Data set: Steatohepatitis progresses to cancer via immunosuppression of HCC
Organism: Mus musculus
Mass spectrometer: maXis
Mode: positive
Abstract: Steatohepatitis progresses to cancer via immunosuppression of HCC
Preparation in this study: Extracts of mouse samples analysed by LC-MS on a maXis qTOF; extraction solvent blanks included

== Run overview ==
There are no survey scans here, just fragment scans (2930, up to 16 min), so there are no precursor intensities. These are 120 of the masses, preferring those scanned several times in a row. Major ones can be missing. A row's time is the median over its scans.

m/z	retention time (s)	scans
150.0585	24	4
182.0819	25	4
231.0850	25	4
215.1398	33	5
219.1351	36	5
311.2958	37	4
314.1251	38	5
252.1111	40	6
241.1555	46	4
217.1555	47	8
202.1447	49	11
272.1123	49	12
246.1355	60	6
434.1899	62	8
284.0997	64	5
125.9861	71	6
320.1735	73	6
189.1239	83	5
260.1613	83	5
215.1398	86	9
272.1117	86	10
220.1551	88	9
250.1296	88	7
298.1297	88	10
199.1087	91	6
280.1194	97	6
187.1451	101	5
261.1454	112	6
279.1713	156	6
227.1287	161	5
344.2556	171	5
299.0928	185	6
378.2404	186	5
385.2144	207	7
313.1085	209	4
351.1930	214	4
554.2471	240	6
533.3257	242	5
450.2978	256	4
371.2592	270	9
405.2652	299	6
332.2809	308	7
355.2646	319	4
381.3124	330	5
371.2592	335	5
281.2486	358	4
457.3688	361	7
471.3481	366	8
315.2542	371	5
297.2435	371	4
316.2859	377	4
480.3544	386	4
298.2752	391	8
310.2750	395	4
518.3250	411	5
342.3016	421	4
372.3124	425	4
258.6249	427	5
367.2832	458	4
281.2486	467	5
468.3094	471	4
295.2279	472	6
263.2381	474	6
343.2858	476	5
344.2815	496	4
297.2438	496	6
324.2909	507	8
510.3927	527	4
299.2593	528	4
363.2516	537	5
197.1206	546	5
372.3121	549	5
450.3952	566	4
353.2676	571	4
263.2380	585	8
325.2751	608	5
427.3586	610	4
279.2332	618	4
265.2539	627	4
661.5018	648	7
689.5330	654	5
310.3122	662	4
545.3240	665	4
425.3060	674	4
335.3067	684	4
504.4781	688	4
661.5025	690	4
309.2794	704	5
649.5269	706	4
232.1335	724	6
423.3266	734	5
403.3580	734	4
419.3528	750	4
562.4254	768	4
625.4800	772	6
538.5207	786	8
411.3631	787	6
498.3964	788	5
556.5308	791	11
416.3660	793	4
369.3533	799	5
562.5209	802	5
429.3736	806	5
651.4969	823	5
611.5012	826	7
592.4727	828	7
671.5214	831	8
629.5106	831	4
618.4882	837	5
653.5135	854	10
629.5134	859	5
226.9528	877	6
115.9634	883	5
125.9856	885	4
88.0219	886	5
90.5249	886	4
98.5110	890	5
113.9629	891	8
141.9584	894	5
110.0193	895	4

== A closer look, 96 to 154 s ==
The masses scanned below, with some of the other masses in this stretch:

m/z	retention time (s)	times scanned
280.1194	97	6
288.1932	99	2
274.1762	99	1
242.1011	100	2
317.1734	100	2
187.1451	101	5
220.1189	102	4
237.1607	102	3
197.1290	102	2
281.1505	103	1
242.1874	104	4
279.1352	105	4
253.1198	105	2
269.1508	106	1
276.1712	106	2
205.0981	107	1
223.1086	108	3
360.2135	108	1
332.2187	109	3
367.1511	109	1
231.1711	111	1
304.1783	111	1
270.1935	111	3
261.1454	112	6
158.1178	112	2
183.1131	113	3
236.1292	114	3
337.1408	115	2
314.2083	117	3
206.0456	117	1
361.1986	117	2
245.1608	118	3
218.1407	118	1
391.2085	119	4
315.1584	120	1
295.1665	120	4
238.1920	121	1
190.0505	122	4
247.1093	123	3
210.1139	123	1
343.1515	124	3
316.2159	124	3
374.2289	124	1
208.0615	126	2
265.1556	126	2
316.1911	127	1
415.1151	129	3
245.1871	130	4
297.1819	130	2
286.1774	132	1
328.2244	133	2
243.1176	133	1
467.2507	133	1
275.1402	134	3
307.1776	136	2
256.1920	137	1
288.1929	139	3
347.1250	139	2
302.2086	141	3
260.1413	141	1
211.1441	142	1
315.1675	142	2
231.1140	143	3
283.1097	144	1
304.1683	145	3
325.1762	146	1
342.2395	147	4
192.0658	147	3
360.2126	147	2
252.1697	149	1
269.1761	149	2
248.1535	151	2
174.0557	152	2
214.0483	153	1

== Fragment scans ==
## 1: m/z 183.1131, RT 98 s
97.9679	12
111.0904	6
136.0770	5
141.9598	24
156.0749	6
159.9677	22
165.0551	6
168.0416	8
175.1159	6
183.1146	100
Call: No confident formula. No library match.

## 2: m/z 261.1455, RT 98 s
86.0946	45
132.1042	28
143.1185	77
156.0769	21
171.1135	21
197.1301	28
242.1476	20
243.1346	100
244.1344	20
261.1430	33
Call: [M+H]+ of C11H20N2O5; a weak lead is gamma-Glutamylleucine, CC(C)CC(NC(=O)CCC(N)C(=O)O)C(=O)O or something close to it. This scan alone may not settle the call. (p = 0.54).
Assigned peaks:
- 143.1185 C7H15N2O+ loss of C4H6O4
- 171.1135 C8H15N2O2+ loss of C3H6O3
- 243.1346 C11H19N2O4+ loss of H2O
- 261.1430 C11H21N2O5+ precursor
Structure candidates for C11H20N2O5 [M+H]+, most likely first:
- 0.05 Glu-Leu, CC(C)CC(NC(=O)C(N)CCC(=O)O)C(=O)O
- 0.05 glutamylisoleucine, CCC(C)C(NC(=O)C(N)CCC(=O)O)C(=O)O
- 0.05 gamma-Glutamylleucine, CC(C)CC(NC(=O)CCC(N)C(=O)O)C(=O)O
- 0.85 not listed

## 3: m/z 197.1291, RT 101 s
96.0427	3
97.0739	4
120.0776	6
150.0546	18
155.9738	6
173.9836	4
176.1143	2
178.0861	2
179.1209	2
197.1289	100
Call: Tentative composition C10H17N2O2+.

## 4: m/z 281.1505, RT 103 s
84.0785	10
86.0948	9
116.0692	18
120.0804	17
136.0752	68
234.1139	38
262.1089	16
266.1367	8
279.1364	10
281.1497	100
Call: C14H21N2O4+; most likely C14H20N2O4 as [M+H]+. No structure assigned.

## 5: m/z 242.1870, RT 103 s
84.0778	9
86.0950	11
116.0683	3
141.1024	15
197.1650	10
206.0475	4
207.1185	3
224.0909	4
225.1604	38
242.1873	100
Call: Tentative composition C12H24N3O2+. (p = 0.83).
Assigned peaks:
- 141.1024 C7H13N2O+ loss of C5H11NO
- 197.1650 C11H21N2O+ loss of CH3NO
- 225.1604 C12H21N2O2+ loss of NH3
- 242.1873 C12H24N3O2+ precursor
Structure candidates for C12H23N3O2 [M+H]+, most likely first:
- 0.10 3-(4-aminobutyl)-6-(2-methylpropyl)piperazine-2,5-dione, CC(C)CC1NC(=O)C(CCCCN)NC1=O
- 0.05 CC(C)CNC(=O)CN1CCC(C(N)=O)CC1
- 0.04 3-(4-aminobutyl)-6-[(2S)-butan-2-yl]piperazine-2,5-dione, CCC(C)C1NC(=O)C(CCCCN)NC1=O (in silico)
- 0.81 not listed

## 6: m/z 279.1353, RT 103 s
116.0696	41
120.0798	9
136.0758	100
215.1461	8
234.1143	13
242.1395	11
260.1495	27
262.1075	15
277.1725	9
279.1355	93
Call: [M+H]+ of C14H18N2O4; probably tyrosyl-proline, NC(Cc1ccc(O)cc1)C(=O)N1CCCC1C(=O)O or a near isomer. (p = 0.75). Likely class: Carboxylic acids and derivatives.
Assigned peaks:
- 116.0696 C5H10NO2+ loss of C9H9NO2
- 120.0798 C8H10N+ loss of C6H9NO4
- 136.0758 C8H10NO+ loss of C6H9NO3
- 262.1075 C14H16NO4+ loss of NH3
- 279.1355 C14H19N2O4+ precursor
Structure candidates for C14H18N2O4 [M+H]+, most likely first:
- 0.42 tyrosyl-proline, NC(Cc1ccc(O)cc1)C(=O)N1CCCC1C(=O)O
- 0.58 not listed

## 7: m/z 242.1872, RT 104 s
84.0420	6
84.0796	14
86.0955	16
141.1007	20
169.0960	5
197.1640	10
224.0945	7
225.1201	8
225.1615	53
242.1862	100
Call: Ion formula C12H24N3O2+; adduct and structure open. This scan alone may not settle the call.

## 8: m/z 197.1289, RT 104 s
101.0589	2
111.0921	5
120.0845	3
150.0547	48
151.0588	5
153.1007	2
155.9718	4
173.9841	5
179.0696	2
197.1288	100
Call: C10H17N2O2+; most likely C10H16N2O2 as [M+H]+. No structure assigned.

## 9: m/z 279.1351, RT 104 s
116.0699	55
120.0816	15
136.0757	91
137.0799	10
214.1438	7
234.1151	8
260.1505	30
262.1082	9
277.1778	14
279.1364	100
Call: Low-mass fragments fit 136.0757 C8H10NO+, 120.0816 C8H10N+, 116.0699 C5H10NO2+. No confident formula. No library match.

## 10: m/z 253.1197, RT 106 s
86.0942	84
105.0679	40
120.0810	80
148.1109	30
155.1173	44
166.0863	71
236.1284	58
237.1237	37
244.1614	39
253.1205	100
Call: Low-mass fragments fit 120.0810 C8H10N+. No confident formula. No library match.

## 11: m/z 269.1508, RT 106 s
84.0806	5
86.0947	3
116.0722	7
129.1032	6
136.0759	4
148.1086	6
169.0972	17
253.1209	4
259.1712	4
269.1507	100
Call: Tentative composition C13H21N2O4+.

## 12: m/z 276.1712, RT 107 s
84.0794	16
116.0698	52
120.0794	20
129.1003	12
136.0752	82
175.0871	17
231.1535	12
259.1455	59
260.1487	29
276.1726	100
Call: Low-mass fragments fit 116.0698 C5H10NO2+. No confident formula. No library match.

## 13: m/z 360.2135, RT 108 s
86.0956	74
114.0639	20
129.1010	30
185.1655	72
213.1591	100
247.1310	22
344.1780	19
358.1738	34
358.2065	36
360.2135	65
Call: Tentative composition C16H30N3O6+. (p = 0.67).
Assigned peaks:
- 86.0956 C5H12N+
- 185.1655 C10H21N2O+ loss of C6H9NO5
- 213.1591 C11H21N2O2+ loss of C5H9NO4
- 247.1310 C13H17N3O2+•
- 360.2135 C16H30N3O6+ precursor
Structure candidates for C16H29N3O6 [M+H]+, most likely first:
- 0.15 Leu-Val-Glu, CC(C)CC(N)C(=O)NC(C(=O)NC(CCC(=O)O)C(=O)O)C(C)C
- 0.05 Ile-Val-Glu, CCC(C)C(N)C(=O)NC(C(=O)NC(CCC(=O)O)C(=O)O)C(C)C
- 0.05 Val-Leu-Glu, CC(C)CC(NC(=O)C(N)C(C)C)C(=O)NC(CCC(=O)O)C(=O)O
- 0.75 not listed

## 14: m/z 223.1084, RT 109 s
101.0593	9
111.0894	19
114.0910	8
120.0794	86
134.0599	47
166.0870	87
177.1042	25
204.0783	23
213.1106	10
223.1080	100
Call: [M+H]+ of C11H14N2O3; a weak lead is Glycyl-phenylalanine, NCC(=O)NC(Cc1ccccc1)C(=O)O or something close to it.

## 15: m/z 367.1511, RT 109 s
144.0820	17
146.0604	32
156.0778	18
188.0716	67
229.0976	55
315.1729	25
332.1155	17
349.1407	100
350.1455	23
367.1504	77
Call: [M+H]+ of C17H22N2O7; probably 1-beta-D-Glucopyranosyl-L-tryptophan, NC(Cc1cn(C2OC(CO)C(O)C(O)C2O)c2ccccc12)C(=O)O or a near isomer. (p = 0.72).
Assigned peaks:
- 146.0604 C9H8NO+
- 188.0716 C11H10NO2+ loss of C6H13NO5
- 229.0976 C13H13N2O2+ loss of C4H10O5
- 349.1407 C17H21N2O6+ loss of H2O
- 367.1504 C17H23N2O7+ precursor
Structure candidates for C17H22N2O7 [M+H]+, most likely first:
- 0.18 1-beta-D-Glucopyranosyl-L-tryptophan, NC(Cc1cn(C2OC(CO)C(O)C(O)C2O)c2ccccc12)C(=O)O
- 0.11 Tryptophan 2-C-mannoside, NC(Cc1c(C2OC(CO)C(O)C(O)C2O)[nH]c2ccccc12)C(=O)O
- 0.71 not listed

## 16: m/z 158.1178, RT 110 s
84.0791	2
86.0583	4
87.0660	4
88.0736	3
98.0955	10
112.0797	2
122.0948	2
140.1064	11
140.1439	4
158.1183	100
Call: Tentative composition C8H16NO2+. This scan alone may not settle the call.

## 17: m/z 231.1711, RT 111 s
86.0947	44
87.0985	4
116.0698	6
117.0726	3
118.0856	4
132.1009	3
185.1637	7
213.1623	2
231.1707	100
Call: Ion formula C11H23N2O3+; adduct and structure open. This scan alone may not settle the call.

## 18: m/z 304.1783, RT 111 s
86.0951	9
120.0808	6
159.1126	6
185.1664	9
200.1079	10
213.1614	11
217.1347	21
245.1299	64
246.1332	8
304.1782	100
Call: C15H22N5O2+; most likely C15H21N5O2 as [M+H]+. No structure assigned.

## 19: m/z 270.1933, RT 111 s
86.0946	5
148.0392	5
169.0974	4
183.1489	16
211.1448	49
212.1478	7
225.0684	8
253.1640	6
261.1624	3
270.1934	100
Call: C12H24N5O2+; most likely C12H23N5O2 as [M+H]+. No structure assigned. (p = 0.75). Likely class: Carboxylic acids and derivatives.
Assigned peaks:
- 148.0392 C8H6NO2+
- 169.0974 C8H13N2O2+ loss of C4H11N3
- 183.1489 C10H19N2O+ loss of C2H5N3O
- 211.1448 C11H19N2O2+ loss of CH5N3
- 270.1934 C12H24N5O2+ precursor
Structure candidates for C12H23N5O2 [M+H]+, most likely first:
- 0.38 cyclo(L-Leu-Arg), CC(C)CC1NC(=O)C(CCCNC(=N)N)NC1=O
- 0.06 CCC(C)C1NC(=O)C(CCCNC(=N)N)NC1=O (in silico)
- 0.56 not listed

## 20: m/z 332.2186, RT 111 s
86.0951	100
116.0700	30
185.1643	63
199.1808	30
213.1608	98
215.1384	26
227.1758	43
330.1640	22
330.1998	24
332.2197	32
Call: C15H30N3O5+; most likely C15H29N3O5 as [M+H]+. No structure assigned. (p = 0.91).
Assigned peaks:
- 116.0700 C5H10NO2+
- 185.1643 C10H21N2O+ loss of C5H9NO4
- 199.1808 C11H23N2O+ loss of C4H7NO4
- 213.1608 C11H21N2O2+ loss of C4H9NO3
- 215.1384 C10H19N2O3+ loss of C5H11NO2
- 227.1758 C12H23N2O2+ loss of C3H7NO3
- 332.2197 C15H30N3O5+ precursor
Structure candidates for C15H29N3O5 [M+H]+, most likely first:
- 0.06 Ile-Val-Thr, CCC(C)C(N)C(=O)NC(C(=O)NC(C(=O)O)C(C)O)C(C)C
- 0.06 Leu-Val-Thr, CC(C)CC(N)C(=O)NC(C(=O)NC(C(=O)O)C(C)O)C(C)C
- 0.88 not listed

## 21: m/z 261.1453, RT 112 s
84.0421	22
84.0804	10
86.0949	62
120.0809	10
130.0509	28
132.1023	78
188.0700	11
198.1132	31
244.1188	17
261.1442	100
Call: [M+H]+ of C11H20N2O5; a weak lead is gamma-Glutamylleucine, CC(C)CC(NC(=O)CCC(N)C(=O)O)C(=O)O or something close to it. (p = 0.69). Likely class: Carboxylic acids and derivatives. This scan alone may not settle the call.
Assigned peaks:
- 84.0804 C5H10N+ loss of C6H11NO5
- 120.0809 C8H10N+
- 132.1023 C6H14NO2+ loss of C5H7NO3
- 198.1132 C10H16NO3+ loss of CH5NO2
- 244.1188 C11H18NO5+ loss of NH3
- 261.1442 C11H21N2O5+ precursor
Structure candidates for C11H20N2O5 [M+H]+, most likely first:
- 0.32 gamma-Glutamylleucine, CC(C)CC(NC(=O)CCC(N)C(=O)O)C(=O)O
- 0.15 gamma-Glu-Ile, CCC(C)C(NC(=O)CCC(N)C(=O)O)C(=O)O
- 0.07 2-[[(4S)-4-amino-4-carboxybutanoyl]amino]hexanoic acid, CCCCC(NC(=O)CCC(N)C(=O)O)C(=O)O
- 0.46 not listed

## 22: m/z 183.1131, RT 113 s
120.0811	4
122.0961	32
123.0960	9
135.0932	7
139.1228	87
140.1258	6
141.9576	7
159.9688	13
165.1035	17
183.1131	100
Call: C9H15N2O2+; most likely C9H14N2O2 as [M+H]+. No structure assigned. (p = 0.87).
Assigned peaks:
- 120.0811 C8H10N+ loss of CH5NO2
- 122.0961 C8H12N+ loss of CH3NO2
- 139.1228 C8H15N2+ loss of CO2
- 183.1131 C9H15N2O2+ precursor
Structure candidates for C9H14N2O2 [M+H]+, most likely first:
- 0.41 AR-R17779, O=C1NCC2(CN3CCC2CC3)O1
- 0.59 not listed

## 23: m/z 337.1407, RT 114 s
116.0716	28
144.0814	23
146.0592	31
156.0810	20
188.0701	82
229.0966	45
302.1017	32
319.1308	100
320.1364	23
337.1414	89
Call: C16H21N2O6+; most likely C16H20N2O6 as [M+H]+. No structure assigned. This scan alone may not settle the call. (p = 0.75).
Assigned peaks:
- 144.0814 C10H10N+ loss of C6H11NO6
- 146.0592 C9H8NO+ loss of C7H13NO5
- 156.0810 C11H10N+ loss of C5H11NO6
- 188.0701 C11H10NO2+ loss of C5H11NO4
- 229.0966 C13H13N2O2+ loss of C3H8O4
- 302.1017 C16H16NO5+ loss of H2O + NH3
- 337.1414 C16H21N2O6+ precursor

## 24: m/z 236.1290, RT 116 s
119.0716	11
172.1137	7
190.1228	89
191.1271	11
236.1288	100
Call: C13H18NO3+; most likely C13H17NO3 as [M+H]+. No structure assigned. (p = 0.92). Likely class: Carboxylic acids and derivatives. This scan alone may not settle the call.
Assigned peaks:
- 190.1228 C12H16NO+ loss of CH2O2
- 236.1288 C13H18NO3+ precursor
Structure candidates for C13H17NO3 [M+H]+, most likely first:
- 0.15 CC(=O)C(C)NC(Cc1ccccc1)C(=O)O (in silico)
- 0.85 not listed

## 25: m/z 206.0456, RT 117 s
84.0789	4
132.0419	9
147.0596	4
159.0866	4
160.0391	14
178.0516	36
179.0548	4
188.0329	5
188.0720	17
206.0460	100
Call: C10H8NO4+; most likely C10H7NO4 as [M+H]+. No structure assigned.

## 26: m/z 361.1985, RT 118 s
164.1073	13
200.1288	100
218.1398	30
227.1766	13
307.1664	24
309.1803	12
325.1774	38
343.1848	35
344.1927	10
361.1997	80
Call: Neutral losses: 2 H2O to 325.1774, 3 H2O to 307.1664. Formula candidates: C16H29N2O7+, score 0.91. Top candidate: [M+H]+ of C16H28N2O7. If C16H29N2O7+: peaks explained: 343.1848 C16H27N2O6+, 325.1774 C16H25N2O5+, 307.1664 C16H23N2O4+, 218.1398 C10H20NO4+, 200.1288 C10H18NO3+, 164.1073 C10H14NO+. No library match.

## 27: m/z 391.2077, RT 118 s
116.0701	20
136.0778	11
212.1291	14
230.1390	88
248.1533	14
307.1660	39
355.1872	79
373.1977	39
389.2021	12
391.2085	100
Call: C17H31N2O8+; most likely C17H30N2O8 as [M+H]+. No structure assigned. (p = 0.94). Likely class: Carboxylic acids and derivatives.
Assigned peaks:
- 116.0701 C5H10NO2+
- 212.1291 C11H18NO3+ loss of C6H13NO5
- 230.1390 C11H20NO4+ loss of C6H11NO4
- 307.1660 C16H23N2O4+
- 355.1872 C17H27N2O6+ loss of 2 H2O
- 373.1977 C17H29N2O7+ loss of H2O
- 391.2085 C17H31N2O8+ precursor

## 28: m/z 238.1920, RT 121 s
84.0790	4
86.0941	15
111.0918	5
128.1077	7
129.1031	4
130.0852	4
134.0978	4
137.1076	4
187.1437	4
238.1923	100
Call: Low-mass fragments fit 137.1076 C8H13N2+, 128.1077 C7H14NO+, 111.0918 C6H11N2+. No confident formula. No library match.

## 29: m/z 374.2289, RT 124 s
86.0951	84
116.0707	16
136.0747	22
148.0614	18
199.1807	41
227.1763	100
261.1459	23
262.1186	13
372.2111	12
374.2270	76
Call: C17H32N3O6+; most likely C17H31N3O6 as [M+H]+. No structure assigned. (p = 0.94).
Assigned peaks:
- 116.0707 C5H10NO2+
- 136.0747 C8H10NO+
- 199.1807 C11H23N2O+ loss of C6H9NO5
- 227.1763 C12H23N2O2+ loss of C5H9NO4
- 261.1459 C14H19N3O2+•
- 262.1186 C15H18O4+•
- 374.2270 C17H32N3O6+ precursor
Structure candidates for C17H31N3O6 [M+H]+, most likely first:
- 0.09 Leu-Leu-Glu, CC(C)CC(N)C(=O)NC(CC(C)C)C(=O)NC(CCC(=O)O)C(=O)O
- 0.05 Ile-Ile-Glu, CCC(C)C(N)C(=O)NC(C(=O)NC(CCC(=O)O)C(=O)O)C(C)CC
- 0.04 Leu-Ile-Glu, CCC(C)C(NC(=O)C(N)CC(C)C)C(=O)NC(CCC(=O)O)C(=O)O
- 0.04 Ile-Leu-Glu, CCC(C)C(N)C(=O)NC(CC(C)C)C(=O)NC(CCC(=O)O)C(=O)O
- 0.78 not listed

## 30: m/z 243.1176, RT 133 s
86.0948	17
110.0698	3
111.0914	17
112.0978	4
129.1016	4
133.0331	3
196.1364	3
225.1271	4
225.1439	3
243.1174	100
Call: Low-mass fragments fit 111.0914 C6H11N2+. No confident formula. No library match.

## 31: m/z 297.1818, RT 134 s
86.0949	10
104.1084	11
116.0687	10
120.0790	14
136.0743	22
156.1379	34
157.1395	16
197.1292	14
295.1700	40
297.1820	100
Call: Tentative composition C15H25N2O4+. This scan alone may not settle the call.

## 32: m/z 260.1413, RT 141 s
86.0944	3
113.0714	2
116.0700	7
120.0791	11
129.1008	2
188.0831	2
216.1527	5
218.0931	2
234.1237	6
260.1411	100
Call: Neutral losses: C3H6 to 218.0931. Low-mass fragments fit 116.0700 C5H10NO2+, 113.0714 C5H9N2O+. No confident formula. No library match.

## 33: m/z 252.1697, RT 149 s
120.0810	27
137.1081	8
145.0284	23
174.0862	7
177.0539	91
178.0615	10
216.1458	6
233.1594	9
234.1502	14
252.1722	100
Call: Low-mass fragments fit 137.1081 C8H13N2+, 120.0810 C8H10N+. No confident formula. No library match.

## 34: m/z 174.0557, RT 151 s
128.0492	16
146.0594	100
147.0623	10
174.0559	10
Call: Ion formula C10H8NO2+; adduct and structure open. (p = 1.00).
Assigned peaks:
- 128.0492 C9H6N+ loss of CH2O2
- 146.0594 C9H8NO+ loss of CO
- 174.0559 C10H8NO2+ precursor

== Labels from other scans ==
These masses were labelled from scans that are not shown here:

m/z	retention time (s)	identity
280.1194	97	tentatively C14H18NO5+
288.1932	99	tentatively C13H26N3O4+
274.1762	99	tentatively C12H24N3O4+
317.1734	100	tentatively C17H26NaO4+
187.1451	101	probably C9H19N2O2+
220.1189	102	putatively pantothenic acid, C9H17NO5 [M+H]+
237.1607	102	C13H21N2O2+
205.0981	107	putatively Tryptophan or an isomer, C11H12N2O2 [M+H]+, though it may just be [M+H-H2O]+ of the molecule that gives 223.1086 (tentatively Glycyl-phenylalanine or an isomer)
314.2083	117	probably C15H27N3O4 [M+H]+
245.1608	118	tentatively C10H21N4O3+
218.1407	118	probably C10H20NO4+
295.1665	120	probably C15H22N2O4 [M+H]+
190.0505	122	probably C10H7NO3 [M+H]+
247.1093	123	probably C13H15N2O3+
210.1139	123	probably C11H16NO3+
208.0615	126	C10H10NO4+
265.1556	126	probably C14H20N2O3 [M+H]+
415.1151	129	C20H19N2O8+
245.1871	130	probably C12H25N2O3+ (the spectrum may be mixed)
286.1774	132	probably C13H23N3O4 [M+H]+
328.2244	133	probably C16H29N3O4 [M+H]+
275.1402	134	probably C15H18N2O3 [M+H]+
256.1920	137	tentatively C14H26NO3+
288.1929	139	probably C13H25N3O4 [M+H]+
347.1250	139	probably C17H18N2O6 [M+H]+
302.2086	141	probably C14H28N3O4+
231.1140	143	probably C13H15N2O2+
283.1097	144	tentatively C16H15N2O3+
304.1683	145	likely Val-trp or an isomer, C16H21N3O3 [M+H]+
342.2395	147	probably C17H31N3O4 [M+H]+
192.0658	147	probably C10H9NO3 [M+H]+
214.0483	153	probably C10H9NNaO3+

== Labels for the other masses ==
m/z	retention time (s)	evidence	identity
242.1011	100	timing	probably [M+Na]+ of the molecule that gives 220.1189 (putatively pantothenic acid)
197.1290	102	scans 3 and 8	probably C10H16N2O2 [M+H]+
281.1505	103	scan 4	probably C14H20N2O4 [M+H]+
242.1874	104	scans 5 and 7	tentatively C12H24N3O2+
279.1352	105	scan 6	likely tyrosyl-proline or an isomer, C14H18N2O4 [M+H]+
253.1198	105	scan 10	unknown
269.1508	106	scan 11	tentatively C13H21N2O4+
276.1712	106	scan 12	unknown
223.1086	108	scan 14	tentatively Glycyl-phenylalanine or an isomer, C11H14N2O3 [M+H]+
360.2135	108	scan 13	tentatively C16H30N3O6+
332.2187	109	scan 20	probably C15H29N3O5 [M+H]+
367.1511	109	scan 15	likely 1-beta-D-Glucopyranosyl-L-tryptophan or an isomer, C17H22N2O7 [M+H]+
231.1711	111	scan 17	probably C11H23N2O3+
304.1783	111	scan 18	probably C15H21N5O2 [M+H]+
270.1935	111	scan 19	probably C12H23N5O2 [M+H]+
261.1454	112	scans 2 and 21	tentatively gamma-Glutamylleucine or an isomer, C11H20N2O5 [M+H]+
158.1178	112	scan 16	tentatively C8H16NO2+
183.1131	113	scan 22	probably C9H14N2O2 [M+H]+
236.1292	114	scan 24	probably C13H17NO3 [M+H]+
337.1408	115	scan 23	probably C16H20N2O6 [M+H]+
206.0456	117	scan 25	probably C10H7NO4 [M+H]+
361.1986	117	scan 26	unknown
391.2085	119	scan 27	probably C17H30N2O8 [M+H]+
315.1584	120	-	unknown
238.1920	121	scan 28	unknown
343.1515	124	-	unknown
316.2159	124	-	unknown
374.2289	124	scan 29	probably C17H31N3O6 [M+H]+
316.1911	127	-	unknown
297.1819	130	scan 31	tentatively C15H25N2O4+
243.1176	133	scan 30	unknown
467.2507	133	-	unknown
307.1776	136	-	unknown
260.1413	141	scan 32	unknown
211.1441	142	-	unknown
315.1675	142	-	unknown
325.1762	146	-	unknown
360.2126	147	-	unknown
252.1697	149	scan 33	unknown
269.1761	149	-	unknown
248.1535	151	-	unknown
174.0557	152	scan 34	C10H8NO2+

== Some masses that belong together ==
- At 102 s, 2 masses probably come from one molecule, putatively pantothenic acid (C9H17NO5): 220.1189 [M+H]+ and 242.1011 [M+Na]+.